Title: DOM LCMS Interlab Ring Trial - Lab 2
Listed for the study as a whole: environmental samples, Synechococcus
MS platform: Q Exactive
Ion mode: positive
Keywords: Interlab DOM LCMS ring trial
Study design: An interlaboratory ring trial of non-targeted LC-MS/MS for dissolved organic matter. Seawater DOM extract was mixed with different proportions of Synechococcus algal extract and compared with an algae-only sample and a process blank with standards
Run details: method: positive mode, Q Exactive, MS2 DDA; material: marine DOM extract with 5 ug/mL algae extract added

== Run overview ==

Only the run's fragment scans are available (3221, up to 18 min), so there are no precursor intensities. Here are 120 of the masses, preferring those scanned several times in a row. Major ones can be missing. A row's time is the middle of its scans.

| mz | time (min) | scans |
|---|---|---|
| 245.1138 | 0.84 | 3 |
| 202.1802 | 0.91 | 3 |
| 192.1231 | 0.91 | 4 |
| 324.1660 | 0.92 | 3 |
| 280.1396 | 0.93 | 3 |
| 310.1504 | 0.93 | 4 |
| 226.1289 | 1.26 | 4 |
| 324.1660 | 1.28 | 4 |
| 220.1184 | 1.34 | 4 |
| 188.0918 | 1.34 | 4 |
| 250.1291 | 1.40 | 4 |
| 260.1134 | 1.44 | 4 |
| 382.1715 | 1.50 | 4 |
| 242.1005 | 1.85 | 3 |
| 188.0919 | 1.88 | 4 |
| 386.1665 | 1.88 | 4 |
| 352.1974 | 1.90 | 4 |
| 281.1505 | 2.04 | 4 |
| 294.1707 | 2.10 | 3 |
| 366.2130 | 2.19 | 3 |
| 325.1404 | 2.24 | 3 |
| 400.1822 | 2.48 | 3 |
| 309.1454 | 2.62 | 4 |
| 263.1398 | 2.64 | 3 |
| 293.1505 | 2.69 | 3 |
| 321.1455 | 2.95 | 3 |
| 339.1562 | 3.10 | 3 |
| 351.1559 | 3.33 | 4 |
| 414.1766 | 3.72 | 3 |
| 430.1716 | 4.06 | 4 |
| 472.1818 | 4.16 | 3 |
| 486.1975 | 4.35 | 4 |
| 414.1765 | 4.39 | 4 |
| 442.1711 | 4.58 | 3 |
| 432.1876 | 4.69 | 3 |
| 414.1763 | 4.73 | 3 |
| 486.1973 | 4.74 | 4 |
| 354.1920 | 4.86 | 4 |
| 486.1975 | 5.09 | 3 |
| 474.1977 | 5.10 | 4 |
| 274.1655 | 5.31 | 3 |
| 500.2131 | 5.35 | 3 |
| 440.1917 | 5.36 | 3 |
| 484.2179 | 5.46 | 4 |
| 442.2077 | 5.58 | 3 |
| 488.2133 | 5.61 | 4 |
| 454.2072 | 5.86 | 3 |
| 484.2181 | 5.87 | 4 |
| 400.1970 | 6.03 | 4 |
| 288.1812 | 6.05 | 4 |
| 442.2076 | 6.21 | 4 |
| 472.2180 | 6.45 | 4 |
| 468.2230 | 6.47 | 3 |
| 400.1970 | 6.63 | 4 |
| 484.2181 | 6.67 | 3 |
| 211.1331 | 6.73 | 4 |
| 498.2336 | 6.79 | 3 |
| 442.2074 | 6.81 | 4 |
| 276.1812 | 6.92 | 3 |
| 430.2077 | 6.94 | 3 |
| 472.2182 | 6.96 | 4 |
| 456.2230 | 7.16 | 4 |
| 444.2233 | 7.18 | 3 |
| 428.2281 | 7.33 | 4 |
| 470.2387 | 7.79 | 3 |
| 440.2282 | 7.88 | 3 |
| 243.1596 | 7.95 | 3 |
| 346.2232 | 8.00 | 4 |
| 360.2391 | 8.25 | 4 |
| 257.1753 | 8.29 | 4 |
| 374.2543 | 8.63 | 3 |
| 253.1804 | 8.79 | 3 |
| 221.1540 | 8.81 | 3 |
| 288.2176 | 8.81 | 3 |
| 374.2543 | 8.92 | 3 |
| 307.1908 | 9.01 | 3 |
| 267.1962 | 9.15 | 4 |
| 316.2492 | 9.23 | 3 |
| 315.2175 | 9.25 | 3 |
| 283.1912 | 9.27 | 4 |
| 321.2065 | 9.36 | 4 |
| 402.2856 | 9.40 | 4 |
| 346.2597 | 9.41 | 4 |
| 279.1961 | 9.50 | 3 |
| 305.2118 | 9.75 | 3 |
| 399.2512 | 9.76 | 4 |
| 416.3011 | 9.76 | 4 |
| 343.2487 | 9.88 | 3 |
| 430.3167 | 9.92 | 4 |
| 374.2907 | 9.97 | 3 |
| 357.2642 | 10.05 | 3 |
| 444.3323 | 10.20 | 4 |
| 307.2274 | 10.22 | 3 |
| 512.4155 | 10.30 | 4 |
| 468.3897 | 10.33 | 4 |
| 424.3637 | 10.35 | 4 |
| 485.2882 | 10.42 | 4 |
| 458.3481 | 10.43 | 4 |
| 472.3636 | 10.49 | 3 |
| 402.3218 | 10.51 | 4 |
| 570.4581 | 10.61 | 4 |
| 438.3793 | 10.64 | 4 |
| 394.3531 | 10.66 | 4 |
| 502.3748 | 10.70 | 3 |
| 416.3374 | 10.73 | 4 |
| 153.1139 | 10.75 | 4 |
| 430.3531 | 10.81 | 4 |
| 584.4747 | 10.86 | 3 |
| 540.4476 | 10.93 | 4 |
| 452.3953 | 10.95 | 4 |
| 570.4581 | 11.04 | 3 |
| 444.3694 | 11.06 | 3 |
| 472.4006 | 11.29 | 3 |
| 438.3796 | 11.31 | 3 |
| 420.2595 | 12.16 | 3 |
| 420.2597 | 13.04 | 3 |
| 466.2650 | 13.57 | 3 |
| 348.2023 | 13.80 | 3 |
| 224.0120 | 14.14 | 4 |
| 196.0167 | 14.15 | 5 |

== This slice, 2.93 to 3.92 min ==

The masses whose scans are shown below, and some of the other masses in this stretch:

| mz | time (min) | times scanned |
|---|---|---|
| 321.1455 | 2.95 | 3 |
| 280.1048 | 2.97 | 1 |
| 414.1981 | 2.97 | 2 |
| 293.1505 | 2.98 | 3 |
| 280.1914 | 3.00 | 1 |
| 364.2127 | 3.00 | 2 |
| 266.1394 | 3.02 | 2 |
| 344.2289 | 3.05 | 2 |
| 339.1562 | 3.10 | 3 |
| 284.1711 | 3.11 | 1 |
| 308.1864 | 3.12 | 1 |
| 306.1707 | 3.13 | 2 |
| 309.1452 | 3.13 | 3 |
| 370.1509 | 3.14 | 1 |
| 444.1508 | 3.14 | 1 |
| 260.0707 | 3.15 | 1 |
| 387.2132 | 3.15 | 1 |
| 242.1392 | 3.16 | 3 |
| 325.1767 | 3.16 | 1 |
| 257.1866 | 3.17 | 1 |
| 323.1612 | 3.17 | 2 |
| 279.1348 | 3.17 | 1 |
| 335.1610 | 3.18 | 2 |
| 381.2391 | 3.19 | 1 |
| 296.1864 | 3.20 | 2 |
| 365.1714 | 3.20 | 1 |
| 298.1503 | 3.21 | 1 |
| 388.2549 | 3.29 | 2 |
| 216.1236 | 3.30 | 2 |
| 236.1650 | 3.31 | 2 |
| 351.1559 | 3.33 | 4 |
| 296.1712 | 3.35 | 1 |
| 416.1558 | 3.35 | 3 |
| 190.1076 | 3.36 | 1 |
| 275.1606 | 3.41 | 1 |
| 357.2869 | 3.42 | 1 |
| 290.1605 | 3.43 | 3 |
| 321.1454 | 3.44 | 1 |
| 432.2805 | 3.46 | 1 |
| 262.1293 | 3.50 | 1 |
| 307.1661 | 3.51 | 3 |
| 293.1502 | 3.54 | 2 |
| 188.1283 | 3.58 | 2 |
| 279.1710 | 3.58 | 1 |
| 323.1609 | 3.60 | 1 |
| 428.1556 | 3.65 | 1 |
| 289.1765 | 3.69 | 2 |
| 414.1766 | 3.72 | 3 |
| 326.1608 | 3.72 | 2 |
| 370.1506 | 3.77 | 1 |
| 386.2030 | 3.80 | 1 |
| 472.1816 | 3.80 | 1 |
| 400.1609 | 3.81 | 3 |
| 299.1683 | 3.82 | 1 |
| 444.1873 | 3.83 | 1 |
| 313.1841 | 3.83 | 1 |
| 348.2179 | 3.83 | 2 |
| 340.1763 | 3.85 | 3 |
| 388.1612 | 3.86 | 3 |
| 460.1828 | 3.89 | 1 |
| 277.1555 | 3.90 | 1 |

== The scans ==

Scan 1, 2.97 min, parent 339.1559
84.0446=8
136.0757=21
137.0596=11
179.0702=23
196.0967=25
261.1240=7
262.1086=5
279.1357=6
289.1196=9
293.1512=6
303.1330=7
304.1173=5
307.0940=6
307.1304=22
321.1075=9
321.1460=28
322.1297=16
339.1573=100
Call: Likely formula C16H22N2O6 ([M+H]+, ion C16H23N2O6+).
Peaks:
  m/z 84.0446 C4H6NO+
  m/z 136.0757 C8H10NO+
  m/z 137.0596 C8H9O2+
  m/z 179.0702 C10H11O3+
  m/z 196.0967 C10H14NO3+
  m/z 261.1240 C14H17N2O3+
  m/z 262.1086 C14H16NO4+
  m/z 289.1196 C15H17N2O4+
  m/z 304.1173 C16H18NO5+
  m/z 307.1304 C15H19N2O5+
  m/z 321.1460 C16H21N2O5+
  m/z 322.1297 C16H20NO6+
  m/z 339.1573 precursor

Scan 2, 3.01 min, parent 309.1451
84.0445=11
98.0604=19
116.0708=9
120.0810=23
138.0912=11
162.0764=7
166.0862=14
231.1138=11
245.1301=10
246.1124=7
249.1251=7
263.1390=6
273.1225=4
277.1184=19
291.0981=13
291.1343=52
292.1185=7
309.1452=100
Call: Ion formula C15H21N2O5+; adduct and structure open.
Peaks:
  m/z 84.0445 C4H6NO+
  m/z 98.0604 C5H8NO+
  m/z 116.0708 C5H10NO2+
  m/z 120.0810 C8H10N+
  m/z 138.0912 C8H12NO+
  m/z 162.0764 C6H12NO4+
  m/z 166.0862 C9H12NO2+
  m/z 231.1138 C13H15N2O2+
  m/z 246.1124 C14H16NO3+
  m/z 263.1390 C14H19N2O3+
  m/z 277.1184 C14H17N2O4+
  m/z 291.1343 C15H19N2O4+
  m/z 292.1185 C15H18NO5+
  m/z 309.1452 precursor

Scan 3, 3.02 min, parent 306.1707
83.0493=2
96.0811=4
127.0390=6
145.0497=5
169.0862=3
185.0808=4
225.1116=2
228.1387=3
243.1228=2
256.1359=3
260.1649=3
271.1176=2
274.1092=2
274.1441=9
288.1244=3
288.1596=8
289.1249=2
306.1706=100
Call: [M+H]+ of C17H23NO4; best candidate, uncertain: COC1CC=C2CCN3CCCC4(O)COC(=O)C=C4C23C1.
Peaks:
  m/z 83.0493 C5H7O+
  m/z 96.0811 C6H10N+
  m/z 127.0390 C6H7O3+
  m/z 145.0497 C6H9O4+
  m/z 169.0862 C9H13O3+
  m/z 185.0808 C9H13O4+
  m/z 225.1116 C12H17O4+
  m/z 228.1387 C15H18NO+
  m/z 260.1649 C16H22NO2+
  m/z 274.1441 C16H20NO3+
  m/z 288.1596 C17H22NO3+
  m/z 306.1706 precursor
Ranked candidates for C17H23NO4 [M+H]+:
  COC1CC=C2CCN3CCCC4(O)COC(=O)C=C4C23C1, p=0.61
  COC1CC=C2CCN3CCCC4(CO)OC(=O)C=C4C23C1, p=0.12
  not listed, p=0.27

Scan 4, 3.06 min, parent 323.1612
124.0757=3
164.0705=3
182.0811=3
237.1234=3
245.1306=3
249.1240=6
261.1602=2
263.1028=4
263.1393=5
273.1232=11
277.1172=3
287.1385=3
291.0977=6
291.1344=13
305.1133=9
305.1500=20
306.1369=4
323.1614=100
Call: Ion formula probably C16H23N2O5+.
Peaks:
  m/z 124.0757 C7H10NO+
  m/z 164.0705 C9H10NO2+
  m/z 182.0811 C9H12NO3+
  m/z 237.1234 C12H17N2O3+
  m/z 249.1240 C13H17N2O3+
  m/z 261.1602 C15H21N2O2+
  m/z 263.1028 C13H15N2O4+
  m/z 263.1393 C14H19N2O3+
  m/z 273.1232 C15H17N2O3+
  m/z 287.1385 C16H19N2O3+
  m/z 291.1344 C15H19N2O4+
  m/z 305.1500 C16H21N2O4+
  m/z 323.1614 precursor

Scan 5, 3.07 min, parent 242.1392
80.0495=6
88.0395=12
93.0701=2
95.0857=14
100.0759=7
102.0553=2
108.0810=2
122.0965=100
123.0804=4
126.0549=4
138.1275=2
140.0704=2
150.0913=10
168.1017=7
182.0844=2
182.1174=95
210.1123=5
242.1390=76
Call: [M+H]+ of C12H19NO4; best candidate, uncertain: C=C(C)C1CNC(C(=O)OC)C1CC(=O)OC.
Peaks:
  m/z 80.0495 C5H6N+
  m/z 88.0395 C3H6NO2+
  m/z 95.0857 C7H11+
  m/z 100.0759 C5H10NO+
  m/z 122.0965 C8H12N+
  m/z 150.0913 C9H12NO+
  m/z 168.1017 C9H14NO2+
  m/z 182.1174 C10H16NO2+
  m/z 210.1123 C11H16NO3+
  m/z 242.1390 precursor
Ranked candidates for C12H19NO4 [M+H]+:
  C=C(C)C1CNC(C(=O)OC)C1CC(=O)OC, p=0.63
  not listed, p=0.37

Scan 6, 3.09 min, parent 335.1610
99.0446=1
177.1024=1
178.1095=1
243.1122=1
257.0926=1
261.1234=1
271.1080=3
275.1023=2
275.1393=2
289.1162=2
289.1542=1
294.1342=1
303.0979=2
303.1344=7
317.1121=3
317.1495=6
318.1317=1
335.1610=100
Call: Ion formula C17H23N2O5+; adduct and structure open.
Peaks:
  m/z 99.0446 C5H7O2+
  m/z 177.1024 C10H13N2O+
  m/z 178.1095 C10H14N2O+•
  m/z 243.1122 C14H15N2O2+
  m/z 257.0926 C14H13N2O3+
  m/z 261.1234 C14H17N2O3+
  m/z 271.1080 C15H15N2O3+
  m/z 275.1023 C14H15N2O4+
  m/z 275.1393 C15H19N2O3+
  m/z 289.1542 C16H21N2O3+
  m/z 294.1342 C15H20NO5+
  m/z 303.1344 C16H19N2O4+
  m/z 317.1495 C17H21N2O4+
  m/z 335.1610 precursor

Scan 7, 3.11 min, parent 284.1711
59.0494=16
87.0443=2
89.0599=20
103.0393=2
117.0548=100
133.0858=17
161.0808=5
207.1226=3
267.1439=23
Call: [M+NH4]+ of C11H22O7; best candidate, uncertain: COC(=O)COCCOCCOCCOCCO. Likely class: Carboxylic acids and derivatives.
Peaks:
  m/z 59.0494 C3H7O+
  m/z 89.0599 C4H9O2+
  m/z 117.0548 C5H9O3+
  m/z 133.0858 C6H13O3+
  m/z 267.1439 C11H23O7+
Ranked candidates for C11H22O7 [M+NH4]+:
  COC(=O)COCCOCCOCCOCCO, p=0.69
  not listed, p=0.31

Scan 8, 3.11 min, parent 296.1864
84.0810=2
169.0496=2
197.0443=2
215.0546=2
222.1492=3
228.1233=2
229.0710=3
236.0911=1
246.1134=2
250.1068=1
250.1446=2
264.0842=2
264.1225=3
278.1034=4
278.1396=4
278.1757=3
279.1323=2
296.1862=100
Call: Ion formula probably C16H26NO4+. A better scan would help confirm this.

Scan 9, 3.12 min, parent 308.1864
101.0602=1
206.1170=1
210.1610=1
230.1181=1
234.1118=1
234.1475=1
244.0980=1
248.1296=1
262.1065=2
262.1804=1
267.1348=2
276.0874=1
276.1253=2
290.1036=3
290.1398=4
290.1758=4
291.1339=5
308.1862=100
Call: Ion formula probably C17H26NO4+.
Peaks:
  m/z 101.0602 C5H9O2+
  m/z 206.1170 C12H16NO2+
  m/z 230.1181 C14H16NO2+
  m/z 234.1118 C13H16NO3+
  m/z 262.1804 C16H24NO2+
  m/z 290.1758 C17H24NO3+
  m/z 308.1862 precursor

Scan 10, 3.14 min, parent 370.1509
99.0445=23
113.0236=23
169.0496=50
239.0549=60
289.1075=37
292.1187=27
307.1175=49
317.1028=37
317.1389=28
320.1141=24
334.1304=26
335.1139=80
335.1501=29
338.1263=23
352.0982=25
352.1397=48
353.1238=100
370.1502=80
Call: Ion formula C17H24NO8+; adduct and structure open.
Peaks:
  m/z 99.0445 C5H7O2+
  m/z 113.0236 C5H5O3+
  m/z 169.0496 C8H9O4+
  m/z 239.0549 C11H11O6+
  m/z 289.1075 C16H17O5+
  m/z 292.1187 C15H18NO5+
  m/z 307.1175 C16H19O6+
  m/z 317.1028 C17H17O6+
  m/z 320.1141 C16H18NO6+
  m/z 335.1139 C17H19O7+
  m/z 352.1397 C17H22NO7+
  m/z 353.1238 C17H21O8+
  m/z 370.1502 precursor

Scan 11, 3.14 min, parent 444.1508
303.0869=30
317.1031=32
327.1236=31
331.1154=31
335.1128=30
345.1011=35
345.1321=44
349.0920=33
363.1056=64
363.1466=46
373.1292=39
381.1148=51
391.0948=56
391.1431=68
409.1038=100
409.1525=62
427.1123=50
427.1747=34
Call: Formula: undetermined. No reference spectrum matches.

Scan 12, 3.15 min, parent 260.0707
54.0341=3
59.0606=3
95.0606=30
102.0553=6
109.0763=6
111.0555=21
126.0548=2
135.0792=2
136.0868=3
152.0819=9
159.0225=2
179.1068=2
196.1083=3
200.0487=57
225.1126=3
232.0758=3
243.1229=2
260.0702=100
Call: Likely formula C9H13N3O4S ([M+H]+, ion C9H14N3O4S+). Likely class: Carboxylic acids and derivatives.
Peaks:
  m/z 54.0341 C3H4N+
  m/z 59.0606 C2H7N2+
  m/z 95.0606 C5H7N2+
  m/z 102.0553 C4H8NO2+
  m/z 109.0763 C6H9N2+
  m/z 111.0555 C5H7N2O+
  m/z 136.0868 C7H10N3+
  m/z 152.0819 C7H10N3O+
  m/z 196.1083 C9H14N3O2+
  m/z 200.0487 C7H10N3O2S+
  m/z 232.0758 C8H14N3O3S+
  m/z 260.0702 precursor

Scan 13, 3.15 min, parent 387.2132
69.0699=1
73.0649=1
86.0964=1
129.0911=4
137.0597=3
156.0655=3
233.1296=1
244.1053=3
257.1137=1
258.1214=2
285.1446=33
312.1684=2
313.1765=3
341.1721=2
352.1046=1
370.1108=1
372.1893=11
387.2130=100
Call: Fragments with one fitting formula: 156.0655 C7H10NO3+, 129.0911 C7H13O2+. Ranked ion formulas (unconfirmed): C18H31N2O7+, score 0.45. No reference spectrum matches.

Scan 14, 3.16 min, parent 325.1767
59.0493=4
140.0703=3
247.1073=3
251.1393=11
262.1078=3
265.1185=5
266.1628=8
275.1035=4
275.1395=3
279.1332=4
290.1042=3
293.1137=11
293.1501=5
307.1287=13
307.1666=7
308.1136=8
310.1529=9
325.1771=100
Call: Probably not a sample metabolite as such: calcium adduct ion, CaC10H29N4O5+.

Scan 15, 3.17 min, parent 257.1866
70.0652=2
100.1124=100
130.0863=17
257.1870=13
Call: Likely formula C13H24N2O3 ([M+H]+, ion C13H25N2O3+). Likely class: Carboxylic acids and derivatives.
Peaks:
  m/z 100.1124 C6H14N+
  m/z 130.0863 C6H12NO2+
  m/z 257.1870 precursor
Ranked candidates for C13H24N2O3 [M+H]+:
  CCC(C)C(NC)C(=O)N1CCCC1C(=O)OC (in silico), p=0.12
  not listed, p=0.88

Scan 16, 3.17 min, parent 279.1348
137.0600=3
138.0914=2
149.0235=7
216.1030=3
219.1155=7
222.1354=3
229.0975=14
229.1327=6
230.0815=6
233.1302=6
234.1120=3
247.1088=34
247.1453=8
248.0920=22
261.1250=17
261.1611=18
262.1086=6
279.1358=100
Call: Ion formula C14H19N2O4+; adduct and structure open.
Peaks:
  m/z 137.0600 C8H9O2+
  m/z 138.0914 C8H12NO+
  m/z 149.0235 C8H5O3+
  m/z 216.1030 C13H14NO2+
  m/z 229.0975 C13H13N2O2+
  m/z 230.0815 C13H12NO3+
  m/z 234.1120 C13H16NO3+
  m/z 247.1088 C13H15N2O3+
  m/z 248.0920 C13H14NO4+
  m/z 262.1086 C14H16NO4+
  m/z 279.1358 precursor

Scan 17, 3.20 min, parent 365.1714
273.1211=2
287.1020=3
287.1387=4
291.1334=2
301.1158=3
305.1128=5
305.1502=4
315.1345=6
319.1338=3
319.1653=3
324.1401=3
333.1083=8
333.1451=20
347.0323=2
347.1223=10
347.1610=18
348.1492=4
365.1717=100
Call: Ion formula C18H25N2O6+; adduct and structure open.
Peaks:
  m/z 273.1211 C12H19NO6+•
  m/z 287.1020 C15H15N2O4+
  m/z 287.1387 C16H19N2O3+
  m/z 291.1334 C15H19N2O4+
  m/z 305.1128 C15H17N2O5+
  m/z 305.1502 C16H21N2O4+
  m/z 315.1345 C17H19N2O4+
  m/z 319.1653 C17H23N2O4+
  m/z 333.1451 C17H21N2O5+
  m/z 347.1610 C18H23N2O5+
  m/z 365.1717 precursor

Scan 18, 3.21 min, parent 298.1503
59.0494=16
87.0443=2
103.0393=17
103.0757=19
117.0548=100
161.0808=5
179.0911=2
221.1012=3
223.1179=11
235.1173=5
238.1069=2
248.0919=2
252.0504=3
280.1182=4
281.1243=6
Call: Ion formula C11H24NO8+; adduct and structure open.
Peaks:
  m/z 59.0494 C3H7O+
  m/z 103.0393 C4H7O3+
  m/z 103.0757 C5H11O2+
  m/z 117.0548 C5H9O3+
  m/z 161.0808 C7H13O4+
  m/z 223.1179 C9H19O6+
  m/z 235.1173 C10H19O6+
  m/z 281.1243 C11H21O8+

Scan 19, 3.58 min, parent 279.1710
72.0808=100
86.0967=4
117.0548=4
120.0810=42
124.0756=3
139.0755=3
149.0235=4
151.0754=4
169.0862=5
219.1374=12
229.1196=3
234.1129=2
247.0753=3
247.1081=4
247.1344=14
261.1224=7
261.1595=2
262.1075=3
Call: Likely formula C15H22N2O3 ([M+H]+, ion C15H23N2O3+). Likely class: Carboxylic acids and derivatives.
Peaks:
  m/z 72.0808 C4H10N+
  m/z 86.0967 C5H12N+
  m/z 117.0548 C5H9O3+
  m/z 120.0810 C8H10N+
  m/z 151.0754 C9H11O2+
  m/z 169.0862 C9H13O3+
  m/z 219.1374 C14H19O2+

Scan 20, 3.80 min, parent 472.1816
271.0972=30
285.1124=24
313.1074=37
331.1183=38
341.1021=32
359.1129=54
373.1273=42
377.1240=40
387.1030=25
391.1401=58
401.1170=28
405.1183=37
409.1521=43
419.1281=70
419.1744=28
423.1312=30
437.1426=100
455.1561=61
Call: Likely formula C21H26O11 ([M+NH4]+, ion C21H30NO11+).
Peaks:
  m/z 313.1074 C18H17O5+
  m/z 331.1183 C18H19O6+
  m/z 341.1021 C19H17O6+
  m/z 359.1129 C19H19O7+
  m/z 373.1273 C20H21O7+
  m/z 377.1240 C19H21O8+
  m/z 391.1401 C20H23O8+
  m/z 405.1183 C20H21O9+
  m/z 455.1561 C21H27O11+

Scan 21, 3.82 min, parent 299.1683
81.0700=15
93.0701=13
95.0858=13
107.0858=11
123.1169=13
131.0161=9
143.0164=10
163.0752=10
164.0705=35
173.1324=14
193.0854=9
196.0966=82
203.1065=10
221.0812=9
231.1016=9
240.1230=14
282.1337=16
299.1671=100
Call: Ion formula probably C16H27O3S+. A better scan would help confirm this.

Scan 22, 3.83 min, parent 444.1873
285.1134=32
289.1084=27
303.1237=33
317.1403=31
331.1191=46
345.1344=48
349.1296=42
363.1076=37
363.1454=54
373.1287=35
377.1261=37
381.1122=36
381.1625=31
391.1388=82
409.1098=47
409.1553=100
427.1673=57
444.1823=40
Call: Ion formula C20H30NO10+; adduct and structure open.
Peaks:
  m/z 285.1134 C17H17O4+
  m/z 303.1237 C17H19O5+
  m/z 331.1191 C18H19O6+
  m/z 345.1344 C19H21O6+
  m/z 349.1296 C18H21O7+
  m/z 363.1076 C18H19O8+
  m/z 363.1454 C19H23O7+
  m/z 373.1287 C20H21O7+
  m/z 391.1388 C20H23O8+
  m/z 444.1823 precursor

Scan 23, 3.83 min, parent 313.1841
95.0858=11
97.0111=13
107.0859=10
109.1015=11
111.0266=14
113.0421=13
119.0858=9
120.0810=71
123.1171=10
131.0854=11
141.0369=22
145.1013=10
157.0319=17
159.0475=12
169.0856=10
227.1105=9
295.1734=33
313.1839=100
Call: Losses from the precursor: H2O to 295.1734. Fragments with one fitting formula: 123.1171 C9H15+, 119.0858 C9H11+, 109.1015 C8H13+, 107.0859 C8H11+, 95.0858 C7H11+. Formula: undetermined. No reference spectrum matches.

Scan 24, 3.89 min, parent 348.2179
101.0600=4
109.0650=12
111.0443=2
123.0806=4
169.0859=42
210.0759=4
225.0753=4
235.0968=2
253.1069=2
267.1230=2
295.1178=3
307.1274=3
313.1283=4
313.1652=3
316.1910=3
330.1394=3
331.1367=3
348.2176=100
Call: Ion formula probably C20H30NO4+.
Peaks:
  m/z 101.0600 C5H9O2+
  m/z 109.0650 C7H9O+
  m/z 111.0443 C6H7O2+
  m/z 169.0859 C9H13O3+
  m/z 210.0759 C10H12NO4+
  m/z 235.0968 C13H15O4+
  m/z 316.1910 C19H26NO3+
  m/z 348.2176 precursor

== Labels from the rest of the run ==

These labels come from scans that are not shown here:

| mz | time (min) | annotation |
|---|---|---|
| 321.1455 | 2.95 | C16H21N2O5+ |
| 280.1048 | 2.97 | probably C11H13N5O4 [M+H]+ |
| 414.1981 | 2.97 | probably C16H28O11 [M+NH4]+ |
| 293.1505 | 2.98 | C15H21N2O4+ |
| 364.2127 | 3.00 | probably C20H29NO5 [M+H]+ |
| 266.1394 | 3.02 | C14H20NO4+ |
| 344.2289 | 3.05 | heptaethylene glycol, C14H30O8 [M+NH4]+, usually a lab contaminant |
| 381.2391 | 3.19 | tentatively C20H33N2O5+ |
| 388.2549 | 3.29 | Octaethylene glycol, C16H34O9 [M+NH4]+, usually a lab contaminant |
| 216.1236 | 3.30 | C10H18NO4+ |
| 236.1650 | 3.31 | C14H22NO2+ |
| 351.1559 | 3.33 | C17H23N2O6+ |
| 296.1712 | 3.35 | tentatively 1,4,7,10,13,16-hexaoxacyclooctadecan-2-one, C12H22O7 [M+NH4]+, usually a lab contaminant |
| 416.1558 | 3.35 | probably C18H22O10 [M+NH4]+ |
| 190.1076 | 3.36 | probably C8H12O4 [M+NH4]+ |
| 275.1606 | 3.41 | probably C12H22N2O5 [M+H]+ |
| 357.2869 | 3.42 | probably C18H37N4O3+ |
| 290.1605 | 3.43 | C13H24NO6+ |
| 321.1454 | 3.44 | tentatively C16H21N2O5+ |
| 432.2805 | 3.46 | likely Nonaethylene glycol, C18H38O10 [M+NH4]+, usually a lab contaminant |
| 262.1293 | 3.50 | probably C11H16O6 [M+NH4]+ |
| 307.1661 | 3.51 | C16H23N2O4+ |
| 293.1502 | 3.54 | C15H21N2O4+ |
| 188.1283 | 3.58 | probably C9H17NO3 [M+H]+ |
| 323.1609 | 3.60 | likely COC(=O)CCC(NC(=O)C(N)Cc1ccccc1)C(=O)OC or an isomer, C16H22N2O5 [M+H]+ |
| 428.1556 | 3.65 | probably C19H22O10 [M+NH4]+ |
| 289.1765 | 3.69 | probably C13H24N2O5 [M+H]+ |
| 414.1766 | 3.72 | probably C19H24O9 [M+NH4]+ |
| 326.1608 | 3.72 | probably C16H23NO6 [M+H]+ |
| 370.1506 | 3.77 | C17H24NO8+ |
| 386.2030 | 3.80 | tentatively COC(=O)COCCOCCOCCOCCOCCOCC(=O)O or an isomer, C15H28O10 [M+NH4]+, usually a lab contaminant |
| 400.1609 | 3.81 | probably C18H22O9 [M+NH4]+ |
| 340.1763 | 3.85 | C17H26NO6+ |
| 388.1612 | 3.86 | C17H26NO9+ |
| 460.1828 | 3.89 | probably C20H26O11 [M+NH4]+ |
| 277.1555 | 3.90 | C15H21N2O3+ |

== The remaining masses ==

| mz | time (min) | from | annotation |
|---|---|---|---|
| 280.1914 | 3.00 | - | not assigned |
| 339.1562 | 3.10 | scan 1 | probably C16H22N2O6 [M+H]+ |
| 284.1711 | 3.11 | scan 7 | tentatively COC(=O)COCCOCCOCCOCCO, C11H22O7 [M+NH4]+, usually a lab contaminant |
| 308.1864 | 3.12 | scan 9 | tentatively C17H26NO4+ |
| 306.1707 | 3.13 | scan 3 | tentatively COC1CC=C2CCN3CCCC4(O)COC(=O)C=C4C23C1, C17H23NO4 [M+H]+ |
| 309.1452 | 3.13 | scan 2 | C15H21N2O5+ |
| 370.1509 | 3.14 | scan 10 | C17H24NO8+ |
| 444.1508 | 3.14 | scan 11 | not assigned |
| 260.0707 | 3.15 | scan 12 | probably C9H13N3O4S [M+H]+ |
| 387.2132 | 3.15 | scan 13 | not assigned |
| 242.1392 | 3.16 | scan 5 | tentatively C=C(C)C1CNC(C(=O)OC)C1CC(=O)OC, C12H19NO4 [M+H]+ |
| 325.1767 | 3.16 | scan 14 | probably a calcium adduct ion |
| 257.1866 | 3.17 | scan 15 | probably C13H24N2O3 [M+H]+ |
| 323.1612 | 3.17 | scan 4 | tentatively C16H23N2O5+ |
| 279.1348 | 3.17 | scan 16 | C14H19N2O4+ |
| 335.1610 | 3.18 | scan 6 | C17H23N2O5+ |
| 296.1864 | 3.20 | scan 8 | tentatively C16H26NO4+ |
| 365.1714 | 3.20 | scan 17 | C18H25N2O6+ |
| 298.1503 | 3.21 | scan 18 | C11H24NO8+, in a PEG-type series, so probably a contaminant |
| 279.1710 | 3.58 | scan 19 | probably C15H22N2O3 [M+H]+ |
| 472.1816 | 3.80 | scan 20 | probably C21H26O11 [M+NH4]+ |
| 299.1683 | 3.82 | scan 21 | tentatively C16H27O3S+ |
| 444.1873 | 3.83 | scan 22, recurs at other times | C20H30NO10+ (perhaps background, or a peak's tail) |
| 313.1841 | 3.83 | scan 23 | not assigned |
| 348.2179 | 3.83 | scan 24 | tentatively C20H30NO4+ |